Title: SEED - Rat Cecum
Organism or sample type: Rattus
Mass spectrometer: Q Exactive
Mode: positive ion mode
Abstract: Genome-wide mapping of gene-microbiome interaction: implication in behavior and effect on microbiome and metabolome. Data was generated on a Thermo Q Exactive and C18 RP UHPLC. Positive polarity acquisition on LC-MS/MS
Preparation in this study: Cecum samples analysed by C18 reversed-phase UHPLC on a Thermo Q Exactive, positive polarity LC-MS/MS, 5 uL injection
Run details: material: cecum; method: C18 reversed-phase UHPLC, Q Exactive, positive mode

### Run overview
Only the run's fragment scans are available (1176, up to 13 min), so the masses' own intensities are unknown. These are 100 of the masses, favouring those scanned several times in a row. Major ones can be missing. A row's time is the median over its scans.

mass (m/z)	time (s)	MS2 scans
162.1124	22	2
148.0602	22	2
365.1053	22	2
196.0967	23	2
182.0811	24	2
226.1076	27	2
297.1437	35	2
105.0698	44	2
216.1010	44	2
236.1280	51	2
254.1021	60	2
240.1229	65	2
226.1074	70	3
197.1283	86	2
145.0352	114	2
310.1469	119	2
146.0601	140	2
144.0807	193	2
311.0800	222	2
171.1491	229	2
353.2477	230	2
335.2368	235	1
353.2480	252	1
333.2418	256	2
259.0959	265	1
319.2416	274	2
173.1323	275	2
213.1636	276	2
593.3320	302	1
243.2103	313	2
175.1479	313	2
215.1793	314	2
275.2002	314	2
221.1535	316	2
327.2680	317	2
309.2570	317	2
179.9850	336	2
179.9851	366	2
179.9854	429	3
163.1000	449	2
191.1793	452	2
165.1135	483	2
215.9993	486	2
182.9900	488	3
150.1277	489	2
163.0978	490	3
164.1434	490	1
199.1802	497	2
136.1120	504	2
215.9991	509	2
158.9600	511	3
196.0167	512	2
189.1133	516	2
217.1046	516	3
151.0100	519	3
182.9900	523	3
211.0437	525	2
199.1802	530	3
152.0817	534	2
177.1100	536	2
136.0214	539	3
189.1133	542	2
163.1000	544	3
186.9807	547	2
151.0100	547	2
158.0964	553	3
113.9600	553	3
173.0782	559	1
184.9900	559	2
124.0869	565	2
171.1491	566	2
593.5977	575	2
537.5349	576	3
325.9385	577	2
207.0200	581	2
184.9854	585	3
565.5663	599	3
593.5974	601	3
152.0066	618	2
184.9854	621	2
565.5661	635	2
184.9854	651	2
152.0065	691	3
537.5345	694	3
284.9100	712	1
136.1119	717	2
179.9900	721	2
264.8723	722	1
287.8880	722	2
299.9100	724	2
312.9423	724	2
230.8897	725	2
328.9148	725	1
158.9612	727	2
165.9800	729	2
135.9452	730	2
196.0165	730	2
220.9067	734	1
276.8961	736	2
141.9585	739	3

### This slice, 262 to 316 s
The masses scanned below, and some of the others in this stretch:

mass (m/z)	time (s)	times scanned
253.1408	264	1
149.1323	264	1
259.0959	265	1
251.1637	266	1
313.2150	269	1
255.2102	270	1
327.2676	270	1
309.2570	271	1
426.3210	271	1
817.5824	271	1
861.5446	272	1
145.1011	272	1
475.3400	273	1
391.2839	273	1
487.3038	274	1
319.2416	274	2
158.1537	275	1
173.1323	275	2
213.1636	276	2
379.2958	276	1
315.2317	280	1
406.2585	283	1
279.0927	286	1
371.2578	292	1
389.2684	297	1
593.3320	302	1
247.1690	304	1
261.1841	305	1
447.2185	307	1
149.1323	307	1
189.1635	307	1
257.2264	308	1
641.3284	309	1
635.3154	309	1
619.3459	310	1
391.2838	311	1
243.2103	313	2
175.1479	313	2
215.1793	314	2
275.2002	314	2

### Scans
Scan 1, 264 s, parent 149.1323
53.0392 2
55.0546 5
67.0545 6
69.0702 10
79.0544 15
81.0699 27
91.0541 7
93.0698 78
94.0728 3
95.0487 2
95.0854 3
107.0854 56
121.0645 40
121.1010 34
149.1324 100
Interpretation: Composition C11H17+; not identified further.
Fragment ions:
- 149.1324 = C11H17+ precursor
- 121.1010 = C9H13+ (loss of C2H4)
- 107.0854 = C8H11+ (loss of C3H6)
- 95.0854 = C7H11+ (loss of C4H6)
- 93.0698 = C7H9+ (loss of C4H8)
- 91.0541 = C7H7+ (loss of C4H10)
- 81.0699 = C6H9+ (loss of C5H8)
- 79.0544 = C6H7+ (loss of C5H10)
- 69.0702 = C5H9+ (loss of C6H8)
- 67.0545 = C5H7+ (loss of C6H10)
- 55.0546 = C4H7+ (loss of C7H10)

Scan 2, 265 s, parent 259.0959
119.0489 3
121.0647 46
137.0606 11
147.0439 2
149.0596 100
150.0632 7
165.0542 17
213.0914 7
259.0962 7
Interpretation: Composition C15H15O4+; not identified further. Likely class: Stilbenes.
Fragment ions:
- 259.0962 = C15H15O4+ precursor
- 213.0914 = C14H13O2+ (loss of CH2O2)
- 165.0542 = C9H9O3+ (loss of C6H6O)
- 149.0596 = C9H9O2+ (loss of C6H6O2)
- 137.0606 = C8H9O2+ (loss of C7H6O2)
- 121.0647 = C8H9O+ (loss of C7H6O3)

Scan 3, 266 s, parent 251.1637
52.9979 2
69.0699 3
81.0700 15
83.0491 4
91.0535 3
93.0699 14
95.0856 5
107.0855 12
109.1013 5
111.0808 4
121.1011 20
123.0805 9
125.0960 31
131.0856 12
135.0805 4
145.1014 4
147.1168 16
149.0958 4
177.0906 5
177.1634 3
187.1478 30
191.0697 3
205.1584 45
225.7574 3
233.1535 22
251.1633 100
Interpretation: Ion C15H23O3+, likely [M+H]+ of C15H22O3; structure open.
Fragment ions:
- 251.1633 = C15H23O3+ precursor
- 233.1535 = C15H21O2+ (loss of H2O)
- 205.1584 = C14H21O+ (loss of CH2O2)
- 187.1478 = C14H19+ (loss of CH2O2 + H2O)
- 177.1634 = C13H21+ (loss of C2H2O3)
- 177.0906 = C11H13O2+ (loss of C4H10O)
- 149.0958 = C10H13O+ (loss of C5H10O2)
- 147.1168 = C11H15+ (loss of C4H8O3)
- 145.1014 = C11H13+ (loss of C4H10O3)
- 135.0805 = C9H11O+ (loss of C6H12O2)
- 131.0856 = C10H11+ (loss of C5H12O3)
- 125.0960 = C8H13O+ (loss of C7H10O2)
- 123.0805 = C8H11O+ (loss of C7H12O2)
- 121.1011 = C9H13+ (loss of C6H10O3)
- 111.0808 = C7H11O+ (loss of C8H12O2)
- 109.1013 = C8H13+ (loss of C7H10O3)
- 107.0855 = C8H11+ (loss of C7H12O3)
- 95.0856 = C7H11+ (loss of C8H12O3)
- 93.0699 = C7H9+ (loss of C8H14O3)
- 91.0535 = C7H7+ (loss of C8H16O3)
- 83.0491 = C5H7O+ (loss of C10H16O2)
- 81.0700 = C6H9+ (loss of C9H14O3)
- 69.0699 = C5H9+ (loss of C10H14O3)

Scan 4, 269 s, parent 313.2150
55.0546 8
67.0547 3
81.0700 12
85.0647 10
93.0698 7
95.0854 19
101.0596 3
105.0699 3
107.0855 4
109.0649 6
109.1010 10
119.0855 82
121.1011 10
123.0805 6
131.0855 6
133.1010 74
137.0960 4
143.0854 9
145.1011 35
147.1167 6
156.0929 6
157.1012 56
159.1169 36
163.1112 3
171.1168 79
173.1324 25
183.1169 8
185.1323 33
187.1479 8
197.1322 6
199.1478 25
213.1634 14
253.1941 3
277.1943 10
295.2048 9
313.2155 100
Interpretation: Best ion formula, uncertain: C21H29O2+.
Fragment ions:
- 313.2155 = C21H29O2+ precursor
- 295.2048 = C21H27O+ (loss of H2O)
- 277.1943 = C21H25+ (loss of 2 H2O)
- 213.1634 = C16H21+ (loss of C5H8O2)
- 199.1478 = C15H19+ (loss of C6H10O2)
- 197.1322 = C15H17+ (loss of C6H12O2)
- 187.1479 = C14H19+ (loss of C7H10O2)
- 185.1323 = C14H17+ (loss of C7H12O2)
- 183.1169 = C14H15+ (loss of C7H14O2)
- 173.1324 = C13H17+ (loss of C8H12O2)
- 171.1168 = C13H15+ (loss of C8H14O2)
- 159.1169 = C12H15+ (loss of C9H14O2)
- 157.1012 = C12H13+ (loss of C9H16O2)
- 147.1167 = C11H15+ (loss of C10H14O2)
- 145.1011 = C11H13+ (loss of C10H16O2)
- 143.0854 = C11H11+ (loss of C10H18O2)
- 137.0960 = C9H13O+ (loss of C12H16O)
- 133.1010 = C10H13+ (loss of C11H16O2)
- 131.0855 = C10H11+ (loss of C11H18O2)
- 123.0805 = C8H11O+ (loss of C13H18O)
- 121.1011 = C9H13+ (loss of C12H16O2)
- 119.0855 = C9H11+ (loss of C12H18O2)
- 109.1010 = C8H13+
- 109.0649 = C7H9O+
- 107.0855 = C8H11+
- 101.0596 = C5H9O2+
- 95.0854 = C7H11+
- 93.0698 = C7H9+
- 85.0647 = C5H9O+
- 81.0700 = C6H9+
- 55.0546 = C4H7+

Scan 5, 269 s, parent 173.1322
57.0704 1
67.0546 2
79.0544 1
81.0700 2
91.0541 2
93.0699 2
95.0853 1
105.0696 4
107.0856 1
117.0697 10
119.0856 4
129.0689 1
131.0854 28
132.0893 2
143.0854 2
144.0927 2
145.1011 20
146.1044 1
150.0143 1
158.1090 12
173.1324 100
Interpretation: Composition C13H17+; not identified further. May be an in-source fragment.
Fragment ions:
- 173.1324 = C13H17+ precursor
- 158.1090 = C12H14+•
- 145.1011 = C11H13+ (loss of C2H4)
- 143.0854 = C11H11+ (loss of C2H6)
- 131.0854 = C10H11+ (loss of C3H6)
- 119.0856 = C9H11+ (loss of C4H6)
- 117.0697 = C9H9+ (loss of C4H8)
- 105.0696 = C8H9+ (loss of C5H8)
- 93.0699 = C7H9+ (loss of C6H8)
- 91.0541 = C7H7+ (loss of C6H10)
- 81.0700 = C6H9+ (loss of C7H8)
- 67.0546 = C5H7+ (loss of C8H10)

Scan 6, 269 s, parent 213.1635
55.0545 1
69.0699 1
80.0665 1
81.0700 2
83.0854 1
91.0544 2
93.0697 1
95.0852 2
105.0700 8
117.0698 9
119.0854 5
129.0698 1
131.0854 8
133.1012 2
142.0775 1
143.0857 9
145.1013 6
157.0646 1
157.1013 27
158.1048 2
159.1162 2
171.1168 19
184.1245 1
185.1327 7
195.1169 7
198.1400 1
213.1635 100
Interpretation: Composition C16H21+; not identified further. May be an in-source fragment.
Fragment ions:
- 213.1635 = C16H21+ precursor
- 185.1327 = C14H17+ (loss of C2H4)
- 171.1168 = C13H15+ (loss of C3H6)
- 159.1162 = C12H15+ (loss of C4H6)
- 157.1013 = C12H13+ (loss of C4H8)
- 145.1013 = C11H13+ (loss of C5H8)
- 143.0857 = C11H11+ (loss of C5H10)
- 133.1012 = C10H13+ (loss of C6H8)
- 131.0854 = C10H11+ (loss of C6H10)
- 129.0698 = C10H9+ (loss of C6H12)
- 119.0854 = C9H11+ (loss of C7H10)
- 117.0698 = C9H9+ (loss of C7H12)
- 105.0700 = C8H9+ (loss of C8H12)
- 95.0852 = C7H11+ (loss of C9H10)
- 93.0697 = C7H9+ (loss of C9H12)
- 91.0544 = C7H7+ (loss of C9H14)
- 81.0700 = C6H9+ (loss of C10H12)

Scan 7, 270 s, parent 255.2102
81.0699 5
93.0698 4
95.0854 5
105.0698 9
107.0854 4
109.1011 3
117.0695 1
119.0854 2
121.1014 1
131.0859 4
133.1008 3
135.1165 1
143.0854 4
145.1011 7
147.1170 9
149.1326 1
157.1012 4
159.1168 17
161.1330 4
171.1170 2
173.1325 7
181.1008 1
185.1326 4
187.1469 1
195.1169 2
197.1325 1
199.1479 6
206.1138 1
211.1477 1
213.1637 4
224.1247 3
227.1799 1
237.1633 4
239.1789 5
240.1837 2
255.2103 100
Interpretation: Composition C19H27+; not identified further.
Structure candidates, most likely first:
- Androsterone, CC12CCC3C(CCC4CC(O)CCC43C)C1CCC2=O as [M+H-2H2O]+ (0.17)
- CC12CCCC1C1=CC=C3C=CCCC3(C)C1CC2 as [M+H]+ (0.16)
- not listed (0.67)
Fragment ions:
- 255.2103 = C19H27+ precursor
- 239.1789 = C18H23+ (loss of CH4)
- 227.1799 = C17H23+ (loss of C2H4)
- 213.1637 = C16H21+ (loss of C3H6)
- 211.1477 = C16H19+ (loss of C3H8)
- 199.1479 = C15H19+ (loss of C4H8)
- 197.1325 = C15H17+ (loss of C4H10)
- 185.1326 = C14H17+ (loss of C5H10)
- 173.1325 = C13H17+ (loss of C6H10)
- 171.1170 = C13H15+ (loss of C6H12)
- 161.1330 = C12H17+ (loss of C7H10)
- 159.1168 = C12H15+ (loss of C7H12)
- 157.1012 = C12H13+ (loss of C7H14)
- 149.1326 = C11H17+ (loss of C8H10)
- 147.1170 = C11H15+ (loss of C8H12)
- 145.1011 = C11H13+ (loss of C8H14)
- 143.0854 = C11H11+ (loss of C8H16)
- 135.1165 = C10H15+ (loss of C9H12)
- 133.1008 = C10H13+ (loss of C9H14)
- 131.0859 = C10H11+ (loss of C9H16)
- 121.1014 = C9H13+ (loss of C10H14)
- 119.0854 = C9H11+ (loss of C10H16)
- 117.0695 = C9H9+ (loss of C10H18)
- 109.1011 = C8H13+ (loss of C11H14)
- 107.0854 = C8H11+ (loss of C11H16)
- 105.0698 = C8H9+ (loss of C11H18)
- 95.0854 = C7H11+ (loss of C12H16)
- 93.0698 = C7H9+ (loss of C12H18)
- 81.0699 = C6H9+ (loss of C13H18)

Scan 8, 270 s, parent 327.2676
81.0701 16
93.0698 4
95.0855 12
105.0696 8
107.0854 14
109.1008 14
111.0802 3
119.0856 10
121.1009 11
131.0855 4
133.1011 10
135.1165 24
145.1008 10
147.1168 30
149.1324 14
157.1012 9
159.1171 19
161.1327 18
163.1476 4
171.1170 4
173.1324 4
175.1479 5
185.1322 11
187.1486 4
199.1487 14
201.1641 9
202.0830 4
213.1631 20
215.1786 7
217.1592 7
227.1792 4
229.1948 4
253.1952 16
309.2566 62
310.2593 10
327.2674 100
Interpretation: Composition C23H35O+; not identified further.
Structure candidates, most likely first:
- CC(=O)C(C)C1CCC2C3CC=C4CC(O)CCC4(C)C3CCC12C as [M+H-H2O]+ (0.08)
- C#CC(C)C1CCC2C3CC=C4CC(O)CCC4(C)C3CCC12C as [M+H]+ (0.07)
- not listed (0.85)
Fragment ions:
- 327.2674 = C23H35O+ precursor
- 309.2566 = C23H33+ (loss of H2O)
- 253.1952 = C19H25+ (loss of C4H10O)
- 229.1948 = C17H25+ (loss of C6H10O)
- 227.1792 = C17H23+ (loss of C6H12O)
- 217.1592 = C15H21O+ (loss of C8H14)
- 215.1786 = C16H23+ (loss of C7H12O)
- 213.1631 = C16H21+ (loss of C7H14O)
- 201.1641 = C15H21+ (loss of C8H14O)
- 199.1487 = C15H19+ (loss of C8H16O)
- 187.1486 = C14H19+ (loss of C9H16O)
- 185.1322 = C14H17+ (loss of C9H18O)
- 175.1479 = C13H19+ (loss of C10H16O)
- 173.1324 = C13H17+ (loss of C10H18O)
- 171.1170 = C13H15+ (loss of C10H20O)
- 163.1476 = C12H19+ (loss of C11H16O)
- 161.1327 = C12H17+ (loss of C11H18O)
- 159.1171 = C12H15+ (loss of C11H20O)
- 157.1012 = C12H13+ (loss of C11H22O)
- 149.1324 = C11H17+ (loss of C12H18O)
- 147.1168 = C11H15+ (loss of C12H20O)
- 145.1008 = C11H13+ (loss of C12H22O)
- 135.1165 = C10H15+ (loss of C13H20O)
- 133.1011 = C10H13+ (loss of C13H22O)
- 131.0855 = C10H11+ (loss of C13H24O)
- 121.1009 = C9H13+
- 119.0856 = C9H11+
- 111.0802 = C7H11O+
- 109.1008 = C8H13+
- 107.0854 = C8H11+
- 105.0696 = C8H9+
- 95.0855 = C7H11+
- 93.0698 = C7H9+
- 81.0701 = C6H9+

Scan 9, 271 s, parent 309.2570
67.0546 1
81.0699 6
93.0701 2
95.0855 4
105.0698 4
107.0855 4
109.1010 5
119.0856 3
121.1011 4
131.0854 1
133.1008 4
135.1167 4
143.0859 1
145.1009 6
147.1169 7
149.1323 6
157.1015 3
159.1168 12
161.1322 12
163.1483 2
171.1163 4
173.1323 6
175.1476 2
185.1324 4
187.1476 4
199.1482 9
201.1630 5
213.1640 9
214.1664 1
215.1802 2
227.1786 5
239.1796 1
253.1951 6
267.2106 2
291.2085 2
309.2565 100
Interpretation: Composition C23H33+; not identified further. Another ion of the same compound would help confirm this.
Fragment ions:
- 309.2565 = C23H33+ precursor
- 267.2106 = C20H27+ (loss of C3H6)
- 253.1951 = C19H25+ (loss of C4H8)
- 239.1796 = C18H23+ (loss of C5H10)
- 227.1786 = C17H23+ (loss of C6H10)
- 215.1802 = C16H23+ (loss of C7H10)
- 213.1640 = C16H21+ (loss of C7H12)
- 201.1630 = C15H21+ (loss of C8H12)
- 199.1482 = C15H19+ (loss of C8H14)
- 187.1476 = C14H19+ (loss of C9H14)
- 185.1324 = C14H17+ (loss of C9H16)
- 175.1476 = C13H19+ (loss of C10H14)
- 173.1323 = C13H17+ (loss of C10H16)
- 171.1163 = C13H15+ (loss of C10H18)
- 163.1483 = C12H19+ (loss of C11H14)
- 161.1322 = C12H17+ (loss of C11H16)
- 159.1168 = C12H15+ (loss of C11H18)
- 157.1015 = C12H13+ (loss of C11H20)
- 149.1323 = C11H17+ (loss of C12H16)
- 147.1169 = C11H15+ (loss of C12H18)
- 145.1009 = C11H13+ (loss of C12H20)
- 143.0859 = C11H11+ (loss of C12H22)
- 135.1167 = C10H15+ (loss of C13H18)
- 133.1008 = C10H13+ (loss of C13H20)
- 131.0854 = C10H11+ (loss of C13H22)
- 121.1011 = C9H13+ (loss of C14H20)
- 119.0856 = C9H11+ (loss of C14H22)
- 109.1010 = C8H13+
- 107.0855 = C8H11+
- 105.0698 = C8H9+
- 95.0855 = C7H11+
- 93.0701 = C7H9+
- 81.0699 = C6H9+
- 67.0546 = C5H7+

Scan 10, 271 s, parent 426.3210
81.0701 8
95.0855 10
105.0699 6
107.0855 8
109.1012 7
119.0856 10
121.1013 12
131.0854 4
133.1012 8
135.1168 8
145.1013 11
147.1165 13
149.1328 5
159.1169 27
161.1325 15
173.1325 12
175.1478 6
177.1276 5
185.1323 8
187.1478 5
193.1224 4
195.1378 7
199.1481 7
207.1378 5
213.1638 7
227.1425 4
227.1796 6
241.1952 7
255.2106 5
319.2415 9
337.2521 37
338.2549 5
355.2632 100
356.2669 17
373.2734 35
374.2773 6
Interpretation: Likely Muricholic acid, CC(CCC(=O)O)C1CCC2C3C(O)C(O)C4CC(O)CCC4(C)C3CCC12C (C24H40O5, [M+NH4]+).
Structure candidates for C24H40O5 [M+NH4]+, most likely first:
- Muricholic acid, CC(CCC(=O)O)C1CCC2C3C(O)C(O)C4CC(O)CCC4(C)C3CCC12C (0.73)
- CC(CCC(=O)O)C1CCC2C3C(O)CC4CC(O)CCC4(C)C3C(O)CC12C (0.05)
- not listed (0.22)
Fragment ions:
- 373.2734 = C24H37O3+ (loss of 2 H2O + NH3)
- 355.2632 = C24H35O2+
- 337.2521 = C24H33O+
- 227.1796 = C17H23+
- 227.1425 = C16H19O+
- 213.1638 = C16H21+
- 207.1378 = C13H19O2+
- 199.1481 = C15H19+
- 195.1378 = C12H19O2+
- 193.1224 = C12H17O2+
- 187.1478 = C14H19+
- 185.1323 = C14H17+
- 177.1276 = C12H17O+
- 175.1478 = C13H19+
- 173.1325 = C13H17+
- 161.1325 = C12H17+
- 159.1169 = C12H15+
- 149.1328 = C11H17+
- 147.1165 = C11H15+
- 145.1013 = C11H13+
- 135.1168 = C10H15+
- 133.1012 = C10H13+
- 131.0854 = C10H11+
- 121.1013 = C9H13+
- 119.0856 = C9H11+
- 109.1012 = C8H13+
- 107.0855 = C8H11+
- 105.0699 = C8H9+
- 95.0855 = C7H11+
- 81.0701 = C6H9+

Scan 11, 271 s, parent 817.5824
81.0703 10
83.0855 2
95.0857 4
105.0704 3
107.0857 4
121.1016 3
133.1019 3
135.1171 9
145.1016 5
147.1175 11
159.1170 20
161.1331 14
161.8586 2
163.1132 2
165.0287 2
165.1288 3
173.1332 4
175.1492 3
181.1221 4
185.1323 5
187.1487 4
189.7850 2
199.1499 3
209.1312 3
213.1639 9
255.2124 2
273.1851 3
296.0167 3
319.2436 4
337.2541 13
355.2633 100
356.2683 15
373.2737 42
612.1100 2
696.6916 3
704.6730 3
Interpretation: Appears at about the same time as scan 10, and together they fit one molecule, C24H40O5, as [M+NH4]+ there and [2M+H]+ here. That would make the ion C48H81O10+.
Fragment ions:
- 373.2737 = C24H37O3+
- 355.2633 = C24H35O2+
- 213.1639 = C16H21+
- 185.1323 = C14H17+
- 161.1331 = C12H17+
- 159.1170 = C12H15+
- 147.1175 = C11H15+
- 145.1016 = C11H13+
- 135.1171 = C10H15+
- 107.0857 = C8H11+
- 81.0703 = C6H9+

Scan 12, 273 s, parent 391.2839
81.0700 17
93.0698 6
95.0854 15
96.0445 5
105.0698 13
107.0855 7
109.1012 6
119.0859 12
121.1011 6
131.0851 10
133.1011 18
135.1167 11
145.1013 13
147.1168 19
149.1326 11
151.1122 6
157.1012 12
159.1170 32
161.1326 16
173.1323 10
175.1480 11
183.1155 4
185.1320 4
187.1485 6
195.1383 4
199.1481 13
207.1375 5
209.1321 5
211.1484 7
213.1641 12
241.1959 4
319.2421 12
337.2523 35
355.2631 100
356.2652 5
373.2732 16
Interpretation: Appears at about the same time as scan 10, and together they fit one molecule, C24H40O5, as [M+NH4]+ there and [M+H-H2O]+ here. That would make the ion C24H39O4+.
Fragment ions:
- 373.2732 = C24H37O3+ (loss of H2O)
- 355.2631 = C24H35O2+ (loss of 2 H2O)
- 337.2523 = C24H33O+ (loss of 3 H2O)
- 319.2421 = C24H31+
- 213.1641 = C16H21+ (loss of C8H18O4)
- 211.1484 = C16H19+
- 209.1321 = C16H17+
- 207.1375 = C13H19O2+ (loss of C11H20O2)
- 199.1481 = C15H19+ (loss of C9H20O4)
- 187.1485 = C14H19+
- 185.1320 = C14H17+
- 175.1480 = C13H19+
- 173.1323 = C13H17+
- 161.1326 = C12H17+
- 159.1170 = C12H15+
- 157.1012 = C12H13+
- 151.1122 = C10H15O+
- 149.1326 = C11H17+
- 147.1168 = C11H15+
- 145.1013 = C11H13+
- 135.1167 = C10H15+
- 133.1011 = C10H13+
- 131.0851 = C10H11+
- 121.1011 = C9H13+
- 119.0859 = C9H11+
- 109.1012 = C8H13+
- 107.0855 = C8H11+
- 105.0698 = C8H9+
- 95.0854 = C7H11+
- 93.0698 = C7H9+
- 81.0700 = C6H9+

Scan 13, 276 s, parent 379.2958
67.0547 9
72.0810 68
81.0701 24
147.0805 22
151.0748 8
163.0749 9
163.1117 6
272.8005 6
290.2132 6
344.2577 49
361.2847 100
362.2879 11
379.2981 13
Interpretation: Ion C22H39N2O3+, likely [M+H]+ of C22H38N2O3; structure open.
Fragment ions:
- 379.2981 = C22H39N2O3+ precursor
- 361.2847 = C22H37N2O2+ (loss of H2O)
- 344.2577 = C22H34NO2+ (loss of H2O + NH3)
- 163.1117 = C11H15O+
- 163.0749 = C10H11O2+
- 151.0748 = C9H11O2+
- 147.0805 = C10H11O+
- 81.0701 = C6H9+
- 72.0810 = C4H10N+
- 67.0547 = C5H7+

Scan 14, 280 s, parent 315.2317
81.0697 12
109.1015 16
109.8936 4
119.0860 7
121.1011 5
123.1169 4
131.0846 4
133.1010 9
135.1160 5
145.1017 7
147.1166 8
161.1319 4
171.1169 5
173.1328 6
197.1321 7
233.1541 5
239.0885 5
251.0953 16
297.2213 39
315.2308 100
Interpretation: Composition C21H31O2+; not identified further.
Structure candidates, most likely first:
- 5beta-dihydrodeoxycorticosterone, CC12CCC(=O)CC1CCC1C2CCC2(C)C(C(=O)CO)CCC12 as [M+H-H2O]+ (0.06)
- 3alpha,20alpha,21-Trihydroxy-5beta-pregnane-11-one, CC12CC(=O)C3C(CCC4CC(O)CCC43C)C1CCC2C(O)CO as [M+H-2H2O]+ (0.05)
- not listed (0.89)
Fragment ions:
- 315.2308 = C21H31O2+ precursor
- 297.2213 = C21H29O+ (loss of H2O)
- 233.1541 = C15H21O2+ (loss of C6H10)
- 197.1321 = C15H17+ (loss of C6H14O2)
- 173.1328 = C13H17+ (loss of C8H14O2)
- 171.1169 = C13H15+ (loss of C8H16O2)
- 161.1319 = C12H17+ (loss of C9H14O2)
- 147.1166 = C11H15+ (loss of C10H16O2)
- 145.1017 = C11H13+ (loss of C10H18O2)
- 135.1160 = C10H15+ (loss of C11H16O2)
- 133.1010 = C10H13+ (loss of C11H18O2)
- 131.0846 = C10H11+ (loss of C11H20O2)
- 123.1169 = C9H15+ (loss of C12H16O2)
- 121.1011 = C9H13+ (loss of C12H18O2)
- 119.0860 = C9H11+ (loss of C12H20O2)
- 109.1015 = C8H13+
- 81.0697 = C6H9+

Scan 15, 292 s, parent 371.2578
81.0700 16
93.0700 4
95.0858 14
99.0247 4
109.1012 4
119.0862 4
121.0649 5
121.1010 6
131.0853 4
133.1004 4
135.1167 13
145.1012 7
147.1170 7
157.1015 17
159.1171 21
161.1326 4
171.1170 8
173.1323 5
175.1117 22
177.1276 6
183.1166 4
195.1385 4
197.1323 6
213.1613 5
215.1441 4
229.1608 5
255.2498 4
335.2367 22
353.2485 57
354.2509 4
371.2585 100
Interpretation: Level 3: related to the [M+H-2H2O]+ ion of Muricholic acid, CC(CCC(=O)O)C1CCC2C3C(O)C(O)C4CC(O)CCC4(C)C3CCC12C, with -H2 (-2.0157 Da). That gives C24H35O3+. The scaffold is a hypothesis.
Fragment ions:
- 371.2585 = C24H35O3+ precursor
- 353.2485 = C24H33O2+ (loss of H2O)
- 335.2367 = C24H31O+ (loss of 2 H2O)
- 197.1323 = C15H17+ (loss of C9H18O3)
- 195.1385 = C12H19O2+ (loss of C12H16O)
- 183.1166 = C14H15+ (loss of C10H20O3)
- 177.1276 = C12H17O+ (loss of C12H18O2)
- 175.1117 = C12H15O+ (loss of C12H20O2)
- 173.1323 = C13H17+ (loss of C11H18O3)
- 171.1170 = C13H15+
- 161.1326 = C12H17+
- 159.1171 = C12H15+
- 157.1015 = C12H13+
- 147.1170 = C11H15+
- 145.1012 = C11H13+
- 135.1167 = C10H15+
- 133.1004 = C10H13+
- 131.0853 = C10H11+
- 121.1010 = C9H13+
- 121.0649 = C8H9O+
- 119.0862 = C9H11+
- 109.1012 = C8H13+
- 95.0858 = C7H11+
- 93.0700 = C7H9+
- 81.0700 = C6H9+

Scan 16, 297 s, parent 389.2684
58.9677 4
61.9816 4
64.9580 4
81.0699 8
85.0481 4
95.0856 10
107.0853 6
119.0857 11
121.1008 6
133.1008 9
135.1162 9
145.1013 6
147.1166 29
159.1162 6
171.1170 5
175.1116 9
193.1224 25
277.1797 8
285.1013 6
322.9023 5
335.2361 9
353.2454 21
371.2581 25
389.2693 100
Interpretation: Composition C24H37O4+; not identified further.
Fragment ions:
- 389.2693 = C24H37O4+ precursor
- 371.2581 = C24H35O3+ (loss of H2O)
- 335.2361 = C24H31O+ (loss of 3 H2O)
- 277.1797 = C17H25O3+ (loss of C7H12O)
- 193.1224 = C12H17O2+ (loss of C12H20O2)
- 175.1116 = C12H15O+
- 171.1170 = C13H15+
- 159.1162 = C12H15+
- 147.1166 = C11H15+
- 145.1013 = C11H13+
- 135.1162 = C10H15+
- 133.1008 = C10H13+
- 121.1008 = C9H13+
- 119.0857 = C9H11+
- 107.0853 = C8H11+
- 95.0856 = C7H11+
- 81.0699 = C6H9+

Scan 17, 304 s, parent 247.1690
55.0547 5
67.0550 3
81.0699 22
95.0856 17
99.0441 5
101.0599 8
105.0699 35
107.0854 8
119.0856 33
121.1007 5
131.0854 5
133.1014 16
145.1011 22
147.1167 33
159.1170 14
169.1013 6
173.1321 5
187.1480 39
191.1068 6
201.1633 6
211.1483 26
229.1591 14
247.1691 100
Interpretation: Composition C16H23O2+; not identified further.
Fragment ions:
- 247.1691 = C16H23O2+ precursor
- 229.1591 = C16H21O+ (loss of H2O)
- 211.1483 = C16H19+ (loss of 2 H2O)
- 201.1633 = C15H21+ (loss of CH2O2)
- 191.1068 = C12H15O2+ (loss of C4H8)
- 187.1480 = C14H19+ (loss of C2H4O2)
- 173.1321 = C13H17+ (loss of C3H6O2)
- 169.1013 = C13H13+
- 159.1170 = C12H15+ (loss of C4H8O2)
- 147.1167 = C11H15+ (loss of C5H8O2)
- 145.1011 = C11H13+ (loss of C5H10O2)
- 133.1014 = C10H13+ (loss of C6H10O2)
- 131.0854 = C10H11+ (loss of C6H12O2)
- 121.1007 = C9H13+ (loss of C7H10O2)
- 119.0856 = C9H11+ (loss of C7H12O2)
- 107.0854 = C8H11+ (loss of C8H12O2)
- 105.0699 = C8H9+ (loss of C8H14O2)
- 101.0599 = C5H9O2+ (loss of C11H14)
- 99.0441 = C5H7O2+ (loss of C11H16)
- 95.0856 = C7H11+ (loss of C9H12O2)
- 81.0699 = C6H9+ (loss of C10H14O2)
- 67.0550 = C5H7+ (loss of C11H16O2)
- 55.0547 = C4H7+ (loss of C12H16O2)

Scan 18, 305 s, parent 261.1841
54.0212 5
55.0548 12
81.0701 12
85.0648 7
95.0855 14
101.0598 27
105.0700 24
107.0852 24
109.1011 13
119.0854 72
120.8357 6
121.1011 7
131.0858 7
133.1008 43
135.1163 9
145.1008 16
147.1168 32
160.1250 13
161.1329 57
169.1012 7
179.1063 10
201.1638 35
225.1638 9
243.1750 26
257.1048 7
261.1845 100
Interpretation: Composition C17H25O2+; not identified further.
Fragment ions:
- 261.1845 = C17H25O2+ precursor
- 243.1750 = C17H23O+ (loss of H2O)
- 225.1638 = C17H21+ (loss of 2 H2O)
- 201.1638 = C15H21+ (loss of C2H4O2)
- 179.1063 = C11H15O2+ (loss of C6H10)
- 161.1329 = C12H17+ (loss of C5H8O2)
- 160.1250 = C12H16+•
- 147.1168 = C11H15+ (loss of C6H10O2)
- 145.1008 = C11H13+ (loss of C6H12O2)
- 135.1163 = C10H15+ (loss of C7H10O2)
- 133.1008 = C10H13+ (loss of C7H12O2)
- 131.0858 = C10H11+ (loss of C7H14O2)
- 121.1011 = C9H13+ (loss of C8H12O2)
- 119.0854 = C9H11+ (loss of C8H14O2)
- 109.1011 = C8H13+ (loss of C9H12O2)
- 107.0852 = C8H11+ (loss of C9H14O2)
- 105.0700 = C8H9+ (loss of C9H16O2)
- 101.0598 = C5H9O2+ (loss of C12H16)
- 95.0855 = C7H11+ (loss of C10H14O2)
- 85.0648 = C5H9O+ (loss of C12H16O)
- 81.0701 = C6H9+ (loss of C11H16O2)
- 55.0548 = C4H7+

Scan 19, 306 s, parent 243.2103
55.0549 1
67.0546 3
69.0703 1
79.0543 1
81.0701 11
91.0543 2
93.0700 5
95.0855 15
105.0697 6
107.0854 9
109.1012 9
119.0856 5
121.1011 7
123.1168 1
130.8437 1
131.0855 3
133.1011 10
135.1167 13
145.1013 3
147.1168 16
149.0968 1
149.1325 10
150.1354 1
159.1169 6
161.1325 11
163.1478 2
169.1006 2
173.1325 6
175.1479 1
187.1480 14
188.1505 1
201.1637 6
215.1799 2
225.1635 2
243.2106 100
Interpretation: Composition C18H27+; not identified further.
Fragment ions:
- 243.2106 = C18H27+ precursor
- 215.1799 = C16H23+ (loss of C2H4)
- 201.1637 = C15H21+ (loss of C3H6)
- 187.1480 = C14H19+ (loss of C4H8)
- 175.1479 = C13H19+ (loss of C5H8)
- 173.1325 = C13H17+ (loss of C5H10)
- 163.1478 = C12H19+ (loss of C6H8)
- 161.1325 = C12H17+ (loss of C6H10)
- 159.1169 = C12H15+ (loss of C6H12)
- 149.1325 = C11H17+ (loss of C7H10)
- 147.1168 = C11H15+ (loss of C7H12)
- 145.1013 = C11H13+ (loss of C7H14)
- 135.1167 = C10H15+ (loss of C8H12)
- 133.1011 = C10H13+ (loss of C8H14)
- 131.0855 = C10H11+ (loss of C8H16)
- 123.1168 = C9H15+ (loss of C9H12)
- 121.1011 = C9H13+ (loss of C9H14)
- 119.0856 = C9H11+ (loss of C9H16)
- 109.1012 = C8H13+ (loss of C10H14)
- 107.0854 = C8H11+ (loss of C10H16)
- 105.0697 = C8H9+ (loss of C10H18)
- 95.0855 = C7H11+ (loss of C11H16)
- 93.0700 = C7H9+ (loss of C11H18)
- 91.0543 = C7H7+ (loss of C11H20)
- 81.0701 = C6H9+ (loss of C12H18)
- 79.0543 = C6H7+ (loss of C12H20)
- 69.0703 = C5H9+ (loss of C13H18)
- 67.0546 = C5H7+ (loss of C13H20)

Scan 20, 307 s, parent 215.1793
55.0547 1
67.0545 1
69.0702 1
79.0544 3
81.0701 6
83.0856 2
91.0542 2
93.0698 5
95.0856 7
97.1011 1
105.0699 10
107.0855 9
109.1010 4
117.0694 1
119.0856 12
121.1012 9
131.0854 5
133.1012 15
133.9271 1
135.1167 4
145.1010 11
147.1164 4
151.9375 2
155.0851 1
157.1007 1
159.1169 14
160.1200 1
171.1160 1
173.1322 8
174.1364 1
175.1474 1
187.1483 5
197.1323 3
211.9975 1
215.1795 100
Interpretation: Composition C16H23+; not identified further.
Fragment ions:
- 215.1795 = C16H23+ precursor
- 187.1483 = C14H19+ (loss of C2H4)
- 175.1474 = C13H19+ (loss of C3H4)
- 173.1322 = C13H17+ (loss of C3H6)
- 171.1160 = C13H15+ (loss of C3H8)
- 159.1169 = C12H15+ (loss of C4H8)
- 157.1007 = C12H13+ (loss of C4H10)
- 147.1164 = C11H15+ (loss of C5H8)
- 145.1010 = C11H13+ (loss of C5H10)
- 135.1167 = C10H15+ (loss of C6H8)
- 133.1012 = C10H13+ (loss of C6H10)
- 131.0854 = C10H11+ (loss of C6H12)
- 121.1012 = C9H13+ (loss of C7H10)
- 119.0856 = C9H11+ (loss of C7H12)
- 109.1010 = C8H13+ (loss of C8H10)
- 107.0855 = C8H11+ (loss of C8H12)
- 105.0699 = C8H9+ (loss of C8H14)
- 97.1011 = C7H13+ (loss of C9H10)
- 95.0856 = C7H11+ (loss of C9H12)
- 93.0698 = C7H9+ (loss of C9H14)
- 91.0542 = C7H7+ (loss of C9H16)
- 83.0856 = C6H11+ (loss of C10H12)
- 81.0701 = C6H9+ (loss of C10H14)
- 79.0544 = C6H7+ (loss of C10H16)
- 69.0702 = C5H9+ (loss of C11H14)
- 67.0545 = C5H7+ (loss of C11H16)

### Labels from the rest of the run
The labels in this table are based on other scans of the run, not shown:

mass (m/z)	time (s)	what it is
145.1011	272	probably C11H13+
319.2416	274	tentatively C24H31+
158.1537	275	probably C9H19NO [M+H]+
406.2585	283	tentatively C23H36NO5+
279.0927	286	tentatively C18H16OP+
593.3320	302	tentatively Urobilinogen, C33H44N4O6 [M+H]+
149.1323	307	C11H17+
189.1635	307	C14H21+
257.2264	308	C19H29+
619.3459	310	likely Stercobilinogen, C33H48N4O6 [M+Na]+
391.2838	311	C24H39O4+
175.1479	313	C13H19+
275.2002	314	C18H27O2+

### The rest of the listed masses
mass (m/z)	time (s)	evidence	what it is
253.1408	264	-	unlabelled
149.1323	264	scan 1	C11H17+
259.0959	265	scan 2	C15H15O4+
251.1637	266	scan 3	probably C15H22O3 [M+H]+
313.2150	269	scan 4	tentatively C21H29O2+
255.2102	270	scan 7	C19H27+
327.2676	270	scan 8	C23H35O+
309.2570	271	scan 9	probably C23H33+
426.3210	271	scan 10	likely Muricholic acid, C24H40O5 [M+NH4]+
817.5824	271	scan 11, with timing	probably [2M+H]+ of the molecule that gives 426.3210 (likely Muricholic acid)
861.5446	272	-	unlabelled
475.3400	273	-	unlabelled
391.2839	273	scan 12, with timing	probably [M+H-H2O]+ of the molecule that gives 426.3210 (likely Muricholic acid)
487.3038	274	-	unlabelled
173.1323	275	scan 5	C13H17+
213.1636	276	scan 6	C16H21+
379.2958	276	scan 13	probably C22H38N2O3 [M+H]+
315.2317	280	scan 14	C21H31O2+
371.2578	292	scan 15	C24H35O3+
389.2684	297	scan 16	C24H37O4+
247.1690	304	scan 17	C16H23O2+
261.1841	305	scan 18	C17H25O2+
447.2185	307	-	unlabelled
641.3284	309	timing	probably [M+2Na-H]+ of the molecule that gives 619.3459 (likely Stercobilinogen)
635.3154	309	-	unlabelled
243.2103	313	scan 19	C18H27+
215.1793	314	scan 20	C16H23+

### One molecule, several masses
- At 271 s, 3 masses probably come from one molecule, likely Muricholic acid (C24H40O5): 426.3210 [M+NH4]+, 391.2839 [M+H-H2O]+ and 817.5824 [2M+H]+.
- At 310 s, 2 masses probably come from one molecule, likely Stercobilinogen (C33H48N4O6): 619.3459 [M+Na]+ and 641.3284 [M+2Na-H]+.